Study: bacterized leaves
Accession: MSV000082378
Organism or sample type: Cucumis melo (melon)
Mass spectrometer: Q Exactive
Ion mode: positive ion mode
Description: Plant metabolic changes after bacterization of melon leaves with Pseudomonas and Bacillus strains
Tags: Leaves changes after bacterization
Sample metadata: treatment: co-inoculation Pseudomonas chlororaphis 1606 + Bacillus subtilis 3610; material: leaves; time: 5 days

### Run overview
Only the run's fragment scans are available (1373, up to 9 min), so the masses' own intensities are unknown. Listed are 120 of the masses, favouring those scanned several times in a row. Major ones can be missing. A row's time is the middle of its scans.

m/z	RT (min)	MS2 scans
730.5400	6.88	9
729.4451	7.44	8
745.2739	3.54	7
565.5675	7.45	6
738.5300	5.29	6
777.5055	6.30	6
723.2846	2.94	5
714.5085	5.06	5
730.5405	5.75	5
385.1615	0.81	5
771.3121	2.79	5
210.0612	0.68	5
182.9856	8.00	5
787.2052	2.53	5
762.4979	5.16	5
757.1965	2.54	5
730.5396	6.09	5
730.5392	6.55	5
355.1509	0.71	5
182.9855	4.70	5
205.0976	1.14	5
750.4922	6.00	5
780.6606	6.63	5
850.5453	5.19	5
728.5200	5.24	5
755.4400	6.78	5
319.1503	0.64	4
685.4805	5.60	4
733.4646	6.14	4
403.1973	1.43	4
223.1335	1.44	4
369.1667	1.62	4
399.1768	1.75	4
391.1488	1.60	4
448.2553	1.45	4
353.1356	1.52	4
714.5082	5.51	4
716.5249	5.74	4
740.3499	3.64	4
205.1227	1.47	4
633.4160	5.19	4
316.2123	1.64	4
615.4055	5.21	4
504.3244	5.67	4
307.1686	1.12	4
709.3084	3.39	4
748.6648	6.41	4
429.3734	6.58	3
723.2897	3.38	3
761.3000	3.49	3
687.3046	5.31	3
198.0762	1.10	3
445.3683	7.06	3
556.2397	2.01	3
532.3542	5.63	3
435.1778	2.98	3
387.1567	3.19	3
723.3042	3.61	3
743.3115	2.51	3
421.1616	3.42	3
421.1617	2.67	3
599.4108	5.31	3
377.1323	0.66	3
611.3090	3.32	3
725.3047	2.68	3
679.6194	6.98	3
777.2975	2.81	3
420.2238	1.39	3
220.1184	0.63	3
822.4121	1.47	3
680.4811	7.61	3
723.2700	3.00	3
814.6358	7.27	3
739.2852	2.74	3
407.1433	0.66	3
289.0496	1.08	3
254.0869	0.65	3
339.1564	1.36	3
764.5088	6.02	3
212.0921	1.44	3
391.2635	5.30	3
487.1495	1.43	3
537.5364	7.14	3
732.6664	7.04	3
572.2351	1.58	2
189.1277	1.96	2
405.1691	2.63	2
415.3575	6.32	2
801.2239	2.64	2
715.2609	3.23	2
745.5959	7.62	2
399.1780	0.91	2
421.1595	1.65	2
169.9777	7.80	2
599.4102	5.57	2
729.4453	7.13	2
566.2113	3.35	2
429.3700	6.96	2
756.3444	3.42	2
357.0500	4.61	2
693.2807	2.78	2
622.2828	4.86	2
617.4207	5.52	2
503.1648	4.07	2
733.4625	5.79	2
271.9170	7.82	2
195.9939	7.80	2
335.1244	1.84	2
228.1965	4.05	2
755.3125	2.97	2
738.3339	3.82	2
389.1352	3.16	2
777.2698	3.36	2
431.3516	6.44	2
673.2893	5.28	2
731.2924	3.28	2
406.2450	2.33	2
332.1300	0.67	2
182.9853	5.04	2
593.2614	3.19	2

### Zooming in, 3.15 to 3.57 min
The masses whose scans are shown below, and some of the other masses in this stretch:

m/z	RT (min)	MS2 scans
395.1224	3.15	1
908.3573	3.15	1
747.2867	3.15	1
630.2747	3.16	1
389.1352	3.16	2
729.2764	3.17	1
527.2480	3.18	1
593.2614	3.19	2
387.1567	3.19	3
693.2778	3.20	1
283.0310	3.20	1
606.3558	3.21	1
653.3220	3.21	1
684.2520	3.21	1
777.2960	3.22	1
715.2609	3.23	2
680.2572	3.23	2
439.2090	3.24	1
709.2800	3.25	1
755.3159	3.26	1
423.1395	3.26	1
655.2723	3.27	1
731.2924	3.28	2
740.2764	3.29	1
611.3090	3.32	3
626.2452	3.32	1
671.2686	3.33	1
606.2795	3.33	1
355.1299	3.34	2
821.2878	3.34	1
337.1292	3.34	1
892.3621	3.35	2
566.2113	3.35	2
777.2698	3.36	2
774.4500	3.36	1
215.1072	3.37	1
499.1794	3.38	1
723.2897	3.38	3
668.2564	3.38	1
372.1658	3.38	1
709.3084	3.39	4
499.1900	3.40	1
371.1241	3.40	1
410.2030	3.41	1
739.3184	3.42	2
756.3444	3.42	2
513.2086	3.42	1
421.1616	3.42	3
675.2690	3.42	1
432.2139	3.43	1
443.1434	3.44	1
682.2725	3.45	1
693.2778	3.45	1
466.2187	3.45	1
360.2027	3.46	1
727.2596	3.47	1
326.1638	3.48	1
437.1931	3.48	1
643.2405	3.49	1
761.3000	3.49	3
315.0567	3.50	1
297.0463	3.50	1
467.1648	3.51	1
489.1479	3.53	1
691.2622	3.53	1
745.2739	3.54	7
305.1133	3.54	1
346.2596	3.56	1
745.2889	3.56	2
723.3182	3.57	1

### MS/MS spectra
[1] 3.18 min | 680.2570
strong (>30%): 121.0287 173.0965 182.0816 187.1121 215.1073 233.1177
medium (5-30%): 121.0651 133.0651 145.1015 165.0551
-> Tentative formulas, best first: C32H42NO15+ 0.74. If right, neutral C32H38O15, [M+NH4]+. Assuming C32H42NO15+: peaks explained: 233.1177 C14H17O3+, 215.1073 C14H15O2+, 187.1121 C13H15O+, 182.0816 C9H12NO3+, 173.0965 C12H13O+, 165.0551 C9H9O3+, 145.1015 C11H13+, 133.0651 C9H9O+, 121.0651 C8H9O+, 121.0287 C7H5O2+.

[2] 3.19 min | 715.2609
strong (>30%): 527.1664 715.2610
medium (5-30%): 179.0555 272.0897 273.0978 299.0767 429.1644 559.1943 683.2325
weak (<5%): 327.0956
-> Precursor loses CH4O to 683.2325.

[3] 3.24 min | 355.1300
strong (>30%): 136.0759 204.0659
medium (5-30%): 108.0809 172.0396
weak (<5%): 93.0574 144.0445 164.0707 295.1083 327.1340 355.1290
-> Best ion formula, uncertain: C19H19N2O5+. This ion alone may not settle the call. (p = 0.83).
Peak formulas, by exact mass:
108.0809 C7H10N+
136.0759 C8H10NO+
172.0396 C10H6NO2+
204.0659 C11H10NO3+
355.1290 C19H19N2O5+ (precursor)

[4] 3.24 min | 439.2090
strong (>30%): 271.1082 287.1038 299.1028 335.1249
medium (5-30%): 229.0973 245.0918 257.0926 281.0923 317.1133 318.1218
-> No confident match or formula.

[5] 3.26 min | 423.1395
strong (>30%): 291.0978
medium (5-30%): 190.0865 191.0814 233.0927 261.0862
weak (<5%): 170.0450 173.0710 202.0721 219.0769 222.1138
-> Precursor loses C5H8O4 to 291.0978. Tentative formulas, best first: C19H23N2O9+ 0.10.

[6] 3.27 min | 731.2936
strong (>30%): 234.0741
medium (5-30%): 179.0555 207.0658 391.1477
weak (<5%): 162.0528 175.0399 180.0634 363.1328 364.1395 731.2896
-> Tentative formulas, best first: C38H43N4O11+ 0.08.

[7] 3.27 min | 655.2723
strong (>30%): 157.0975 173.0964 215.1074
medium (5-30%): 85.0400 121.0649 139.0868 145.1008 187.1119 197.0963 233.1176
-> By mass alone: 157.0975 C7H13N2O2+, 145.1008 C11H13+, 139.0868 C7H11N2O+, 121.0649 C8H9O+, 85.0400 C3H5N2O+. Tentative formulas, best first: C30H43N2O14+ 0.42.

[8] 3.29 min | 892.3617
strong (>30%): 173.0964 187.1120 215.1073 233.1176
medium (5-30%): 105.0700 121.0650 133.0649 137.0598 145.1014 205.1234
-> Best ion formula, uncertain: C43H58NO19+. A better scan would help confirm this. (p = 0.79).
Peak formulas, by exact mass:
105.0700 C8H9+
121.0650 C8H9O+
133.0649 C9H9O+
137.0598 C8H9O2+
145.1014 C11H13+
173.0964 C12H13O+
187.1120 C13H15O+
205.1234 C13H17O2+
215.1073 C14H15O2+
233.1176 C14H17O3+

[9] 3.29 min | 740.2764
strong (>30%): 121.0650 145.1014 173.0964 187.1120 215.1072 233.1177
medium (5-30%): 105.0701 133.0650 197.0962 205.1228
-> Tentative formulas, best first: C34H46NO17+ 0.67. If right, neutral C34H42O17, [M+NH4]+. Assuming C34H46NO17+: assigned product ions: 233.1177 C14H17O3+, 215.1072 C14H15O2+, 205.1228 C13H17O2+, 197.0962 C14H13O+, 187.1120 C13H15O+, 173.0964 C12H13O+, 145.1014 C11H13+, 133.0650 C9H9O+, 121.0650 C8H9O+, 105.0701 C8H9+.

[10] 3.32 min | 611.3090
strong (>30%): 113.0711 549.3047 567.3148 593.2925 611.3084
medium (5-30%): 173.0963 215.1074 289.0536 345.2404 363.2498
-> By mass alone: 113.0711 C5H9N2O+.

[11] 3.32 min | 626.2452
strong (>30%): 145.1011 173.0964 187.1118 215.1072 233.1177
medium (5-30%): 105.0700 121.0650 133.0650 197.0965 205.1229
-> Best ion formula, uncertain: C29H40NO14+. (p = 0.69).
Peak formulas, by exact mass:
105.0700 C8H9+
121.0650 C8H9O+
133.0650 C9H9O+
145.1011 C11H13+
173.0964 C12H13O+
187.1118 C13H15O+
197.0965 C14H13O+
205.1229 C13H17O2+
215.1072 C14H15O2+
233.1177 C14H17O3+

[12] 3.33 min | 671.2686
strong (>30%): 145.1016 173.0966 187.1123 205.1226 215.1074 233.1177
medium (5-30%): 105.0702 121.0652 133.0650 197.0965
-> By mass alone: 145.1016 C11H13+, 121.0652 C8H9O+, 105.0702 C8H9+. Tentative formulas, best first: C33H44NaO13+ 0.23; C30H43N2O15+ 0.09.

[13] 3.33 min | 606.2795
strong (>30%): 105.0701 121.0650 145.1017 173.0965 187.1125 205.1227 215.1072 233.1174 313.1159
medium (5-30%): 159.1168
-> By mass alone: 159.1168 C12H15+, 145.1017 C11H13+, 121.0650 C8H9O+, 105.0701 C8H9+. Tentative formulas, best first: C27H44NO14+ 0.12.

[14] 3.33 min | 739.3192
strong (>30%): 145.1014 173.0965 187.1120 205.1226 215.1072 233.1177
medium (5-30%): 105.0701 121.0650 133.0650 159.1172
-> C36H51O16+; most likely C36H50O16 as [M+H]+. No structure assigned. This ion alone may not settle the call. (p = 0.82).
Peak formulas, by exact mass:
105.0701 C8H9+
121.0650 C8H9O+
133.0650 C9H9O+
145.1014 C11H13+
159.1172 C12H15+
173.0965 C12H13O+
187.1120 C13H15O+
205.1226 C13H17O2+
215.1072 C14H15O2+
233.1177 C14H17O3+

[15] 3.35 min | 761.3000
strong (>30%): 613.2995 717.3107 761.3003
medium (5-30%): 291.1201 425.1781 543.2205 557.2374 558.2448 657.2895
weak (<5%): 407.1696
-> Comes out with scan 14, and the two masses fit one molecule, C36H50O16, as [M+H]+ there and [M+Na]+ here. The ion is then C36H50NaO16+.
Peak formulas, by exact mass:
291.1201 C14H20NaO5+
425.1781 C19H30NaO9+
543.2205 C27H36NaO10+
717.3107 C35H50NaO14+ loss of CO2
761.3003 C36H50NaO16+ (precursor)

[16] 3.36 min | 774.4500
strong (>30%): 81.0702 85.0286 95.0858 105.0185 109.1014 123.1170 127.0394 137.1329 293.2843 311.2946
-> By mass alone: 137.1329 C10H17+, 127.0394 C6H7O3+, 123.1170 C9H15+, 109.1014 C8H13+, 105.0185 C3H5O4+, 95.0858 C7H11+, 85.0286 C4H5O2+, 81.0702 C6H9+.

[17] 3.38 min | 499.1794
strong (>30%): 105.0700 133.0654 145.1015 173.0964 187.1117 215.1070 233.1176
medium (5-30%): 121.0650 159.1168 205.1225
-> Best ion formula, uncertain: C23H31O12+. (p = 0.81).
Peak formulas, by exact mass:
105.0700 C8H9+
121.0650 C8H9O+
133.0654 C9H9O+
145.1015 C11H13+
159.1168 C12H15+
173.0964 C12H13O+
187.1117 C13H15O+
205.1225 C13H17O2+
215.1070 C14H15O2+
233.1176 C14H17O3+

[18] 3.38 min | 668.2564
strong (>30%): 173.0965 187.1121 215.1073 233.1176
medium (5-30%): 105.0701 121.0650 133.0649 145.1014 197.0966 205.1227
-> C31H42NO15+; most likely C31H38O15 as [M+NH4]+. No structure assigned. (p = 0.72).
Peak formulas, by exact mass:
105.0701 C8H9+
121.0650 C8H9O+
133.0649 C9H9O+
145.1014 C11H13+
173.0965 C12H13O+
187.1121 C13H15O+
197.0966 C14H13O+
205.1227 C13H17O2+
215.1073 C14H15O2+
233.1176 C14H17O3+

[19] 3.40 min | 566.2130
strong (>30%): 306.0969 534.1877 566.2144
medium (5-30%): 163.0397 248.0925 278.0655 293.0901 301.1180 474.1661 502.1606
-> Precursor loses CH4O to 534.1877.

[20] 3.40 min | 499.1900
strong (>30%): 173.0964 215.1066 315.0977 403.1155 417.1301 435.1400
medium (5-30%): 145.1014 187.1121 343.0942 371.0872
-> Probably not a sample metabolite as such: calcium adduct ion, CaC14H36N4O11Na+. (p = 0.52)

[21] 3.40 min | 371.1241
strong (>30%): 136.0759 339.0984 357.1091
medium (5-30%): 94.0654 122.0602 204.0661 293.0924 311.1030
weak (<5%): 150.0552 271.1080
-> Best ion formula, uncertain: C19H19N2O6+. (p = 0.81).
Peak formulas, by exact mass:
94.0654 C6H8N+
122.0602 C7H8NO+
136.0759 C8H10NO+
150.0552 C8H8NO2+
204.0661 C11H10NO3+
271.1080 C15H15N2O3+
293.0924 C17H13N2O3+ loss of C2H6O3
311.1030 C17H15N2O4+ loss of C2H4O2
339.0984 C18H15N2O5+ loss of CH4O
357.1091 C18H17N2O6+ loss of CH2

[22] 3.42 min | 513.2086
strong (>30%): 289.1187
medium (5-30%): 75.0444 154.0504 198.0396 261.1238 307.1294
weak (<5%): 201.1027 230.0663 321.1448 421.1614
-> By mass alone: 154.0504 C7H8NO3+, 75.0444 C3H7O2+. Tentative formulas, best first: C23H33N2O11+ 0.43.

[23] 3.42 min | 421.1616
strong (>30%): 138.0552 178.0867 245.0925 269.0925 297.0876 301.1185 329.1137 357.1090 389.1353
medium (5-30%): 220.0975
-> Reads as metal adduct ion. (p = 0.59)

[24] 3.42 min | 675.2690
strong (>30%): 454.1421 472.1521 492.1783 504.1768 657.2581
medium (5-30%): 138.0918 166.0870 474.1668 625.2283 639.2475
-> C35H39N4O10+; most likely C35H38N4O10 as [M+H]+. No structure assigned. (p = 0.90).
Peak formulas, by exact mass:
138.0918 C8H12NO+
166.0870 C9H12NO2+
472.1521 C26H22N3O6+
474.1668 C26H24N3O6+
492.1783 C26H26N3O7+
504.1768 C27H26N3O7+
625.2283 C34H33N4O8+
639.2475 C35H35N4O8+ loss of 2 H2O
657.2581 C35H37N4O9+ loss of H2O

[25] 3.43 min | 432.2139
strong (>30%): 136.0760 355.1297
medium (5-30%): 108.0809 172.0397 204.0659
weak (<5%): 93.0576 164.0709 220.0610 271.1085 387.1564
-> Tentative formulas, best first: C22H30N3O6+ 0.77. If right, neutral C22H29N3O6, [M+H]+. Assuming C22H30N3O6+: peaks explained: 387.1564 C20H23N2O6+, 355.1297 C19H19N2O5+, 204.0659 C11H10NO3+, 172.0397 C10H6NO2+, 136.0760 C8H10NO+, 108.0809 C7H10N+.

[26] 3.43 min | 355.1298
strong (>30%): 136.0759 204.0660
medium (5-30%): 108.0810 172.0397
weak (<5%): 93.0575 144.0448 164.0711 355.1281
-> Formula only (level 4): ion C19H19N2O5+; adduct uncertain.
Peak formulas, by exact mass:
108.0810 C7H10N+
136.0759 C8H10NO+
172.0397 C10H6NO2+
204.0660 C11H10NO3+
355.1281 C19H19N2O5+ (precursor)

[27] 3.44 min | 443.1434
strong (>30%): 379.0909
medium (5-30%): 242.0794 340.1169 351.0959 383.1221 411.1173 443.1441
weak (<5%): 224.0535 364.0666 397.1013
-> Precursor loses CH4O to 411.1173, C2H4O2 to 383.1221. Tentative formulas, best first: C20H24N2NaO8+ 0.58. If right, neutral C20H24N2O8, [M+Na]+. Assuming C20H24N2NaO8+: assigned product ions: 411.1173 C19H20N2NaO7+, 383.1221 C18H20N2NaO6+, 351.0959 C17H16N2NaO5+, 340.1169 C17H19NNaO5+, 242.0794 C12H13NNaO3+.

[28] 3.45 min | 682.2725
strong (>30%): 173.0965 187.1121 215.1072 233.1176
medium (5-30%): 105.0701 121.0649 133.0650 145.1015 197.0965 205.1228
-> Tentative formulas, best first: C32H44NO15+ 0.78. If right, neutral C32H40O15, [M+NH4]+. Assuming C32H44NO15+: assigned product ions: 233.1176 C14H17O3+, 215.1072 C14H15O2+, 205.1228 C13H17O2+, 197.0965 C14H13O+, 187.1121 C13H15O+, 173.0965 C12H13O+, 145.1015 C11H13+, 133.0650 C9H9O+, 121.0649 C8H9O+, 105.0701 C8H9+.

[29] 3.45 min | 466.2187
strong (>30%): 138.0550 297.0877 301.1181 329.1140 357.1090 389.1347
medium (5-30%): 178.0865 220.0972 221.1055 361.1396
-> By mass alone: 138.0550 C7H8NO2+.

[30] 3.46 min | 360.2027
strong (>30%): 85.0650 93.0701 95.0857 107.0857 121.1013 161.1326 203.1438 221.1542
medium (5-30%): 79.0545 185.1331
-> Best ion formula, uncertain: C17H30NO7+. This ion alone may not settle the call. (p = 0.65).
Peak formulas, by exact mass:
79.0545 C6H7+
85.0650 C5H9O+
93.0701 C7H9+
95.0857 C7H11+
107.0857 C8H11+
121.1013 C9H13+
161.1326 C12H17+
185.1331 C14H17+
203.1438 C14H19O+
221.1542 C14H21O2+

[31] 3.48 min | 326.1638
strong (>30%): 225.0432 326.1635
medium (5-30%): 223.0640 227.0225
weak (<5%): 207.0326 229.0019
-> Reads as siloxane background ion. (p = 0.95)

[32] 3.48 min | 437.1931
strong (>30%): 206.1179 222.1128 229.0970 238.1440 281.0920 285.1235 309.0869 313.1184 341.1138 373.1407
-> Probably not a sample metabolite as such: calcium adduct ion, CaC15H33N4O8+. (p = 0.55)

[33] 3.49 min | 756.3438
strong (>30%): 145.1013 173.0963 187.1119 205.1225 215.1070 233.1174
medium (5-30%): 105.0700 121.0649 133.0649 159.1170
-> Comes out with scan 14, and the two masses fit one molecule, C36H50O16, as [M+H]+ there and [M+NH4]+ here. That would make the ion C36H54NO16+.
Peak formulas, by exact mass:
105.0700 C8H9+
121.0649 C8H9O+
133.0649 C9H9O+
145.1013 C11H13+
159.1170 C12H15+
173.0963 C12H13O+
187.1119 C13H15O+
205.1225 C13H17O2+
215.1070 C14H15O2+
233.1174 C14H17O3+

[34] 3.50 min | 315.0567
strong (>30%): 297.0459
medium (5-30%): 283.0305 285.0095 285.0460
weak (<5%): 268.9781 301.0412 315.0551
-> Precursor loses H2O to 297.0459, CH2O to 285.0460, CH4O to 283.0305. Tentative formulas, best first: C9H15O12+ 0.81. If right, neutral C9H14O12, [M+H]+. Assuming C9H15O12+: fragment formulas: 297.0459 C9H13O11+, 285.0460 C8H13O11+, 285.0095 C7H9O12+, 283.0305 C8H11O11+.

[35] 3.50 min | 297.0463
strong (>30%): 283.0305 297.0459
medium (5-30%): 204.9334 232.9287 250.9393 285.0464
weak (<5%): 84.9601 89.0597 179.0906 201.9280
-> Tentative formulas, best first: C13H14ClN2O2S+ 0.47; C9H13O11+ 0.41.

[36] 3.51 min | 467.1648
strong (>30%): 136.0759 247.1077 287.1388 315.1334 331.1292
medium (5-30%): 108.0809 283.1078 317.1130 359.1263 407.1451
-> By mass alone: 136.0759 C8H10NO+, 108.0809 C7H10N+. Tentative formulas, best first: C21H27N2O10+ 0.26.

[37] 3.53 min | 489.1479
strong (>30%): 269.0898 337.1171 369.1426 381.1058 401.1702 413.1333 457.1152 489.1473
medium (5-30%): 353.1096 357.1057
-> Precursor loses C5H8O4 to 357.1057.

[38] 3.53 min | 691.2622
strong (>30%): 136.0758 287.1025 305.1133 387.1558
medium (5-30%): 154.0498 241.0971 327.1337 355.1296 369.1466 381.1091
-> Best ion formula, uncertain: C35H39N4O11+. (p = 0.68).
Peak formulas, by exact mass:
136.0758 C8H10NO+
154.0498 C7H8NO3+
241.0971 C14H13N2O2+
287.1025 C15H15N2O4+
305.1133 C15H17N2O5+
327.1337 C18H19N2O4+
355.1296 C19H19N2O5+
369.1466 C20H21N2O5+
381.1091 C20H17N2O6+
387.1558 C20H23N2O6+

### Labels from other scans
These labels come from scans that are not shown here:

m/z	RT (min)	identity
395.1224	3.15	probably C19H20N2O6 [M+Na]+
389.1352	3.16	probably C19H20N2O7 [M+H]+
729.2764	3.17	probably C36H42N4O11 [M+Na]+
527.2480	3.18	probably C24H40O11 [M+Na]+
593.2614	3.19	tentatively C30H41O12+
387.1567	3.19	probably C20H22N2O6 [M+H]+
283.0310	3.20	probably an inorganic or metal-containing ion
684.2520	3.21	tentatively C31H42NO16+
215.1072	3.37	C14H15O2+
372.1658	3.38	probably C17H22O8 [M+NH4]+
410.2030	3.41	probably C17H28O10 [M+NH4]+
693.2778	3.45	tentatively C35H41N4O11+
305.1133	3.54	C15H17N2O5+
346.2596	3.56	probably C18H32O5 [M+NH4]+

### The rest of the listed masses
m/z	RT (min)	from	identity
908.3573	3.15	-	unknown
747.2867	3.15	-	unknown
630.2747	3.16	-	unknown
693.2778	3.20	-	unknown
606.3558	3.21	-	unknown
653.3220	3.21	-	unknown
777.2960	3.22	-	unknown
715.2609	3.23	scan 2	unknown
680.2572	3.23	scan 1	unknown
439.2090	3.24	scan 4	unknown
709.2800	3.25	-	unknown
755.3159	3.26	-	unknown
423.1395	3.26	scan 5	unknown
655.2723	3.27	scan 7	unknown
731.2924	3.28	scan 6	unknown
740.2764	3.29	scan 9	unknown
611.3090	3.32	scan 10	unknown
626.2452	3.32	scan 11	tentatively C29H40NO14+
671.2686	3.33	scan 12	unknown
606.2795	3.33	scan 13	unknown
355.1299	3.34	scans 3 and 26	tentatively C19H19N2O5+
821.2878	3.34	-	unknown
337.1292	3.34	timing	probably [M+H-H2O]+ of the molecule that gives 372.1658 (C17H22O8)
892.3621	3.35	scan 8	tentatively C43H58NO19+
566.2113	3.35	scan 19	unknown
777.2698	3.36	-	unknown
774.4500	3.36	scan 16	unknown
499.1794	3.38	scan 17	tentatively C23H31O12+
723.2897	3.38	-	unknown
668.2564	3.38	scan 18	probably C31H38O15 [M+NH4]+
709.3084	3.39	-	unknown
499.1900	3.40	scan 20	probably a calcium adduct ion
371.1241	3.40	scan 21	tentatively C19H19N2O6+
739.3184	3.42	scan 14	probably C36H50O16 [M+H]+
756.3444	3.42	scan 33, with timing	probably [M+NH4]+ of the molecule that gives 739.3184 (C36H50O16)
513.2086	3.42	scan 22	unknown
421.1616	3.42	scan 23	probably a metal adduct ion
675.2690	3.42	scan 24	probably C35H38N4O10 [M+H]+
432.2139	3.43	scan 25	unknown
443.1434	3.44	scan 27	unknown
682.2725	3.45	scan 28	unknown
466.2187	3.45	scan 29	unknown
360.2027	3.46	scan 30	tentatively C17H30NO7+
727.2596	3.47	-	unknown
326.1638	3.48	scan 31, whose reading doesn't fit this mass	unknown
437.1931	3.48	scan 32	probably a calcium adduct ion
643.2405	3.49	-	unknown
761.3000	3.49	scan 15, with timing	probably [M+Na]+ of the molecule that gives 739.3184 (C36H50O16)
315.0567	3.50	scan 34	unknown
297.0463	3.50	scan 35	unknown
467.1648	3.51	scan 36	unknown
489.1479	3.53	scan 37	unknown
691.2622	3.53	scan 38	tentatively C35H39N4O11+
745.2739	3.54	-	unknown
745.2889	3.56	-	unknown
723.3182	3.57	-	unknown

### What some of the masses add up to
- At 3.38 min, 2 masses probably come from one molecule, C17H22O8: 372.1658 [M+NH4]+ and 337.1292 [M+H-H2O]+.
- At 3.42 min, 3 masses probably come from one molecule, C36H50O16: 739.3184 [M+H]+, 761.3000 [M+Na]+ and 756.3444 [M+NH4]+.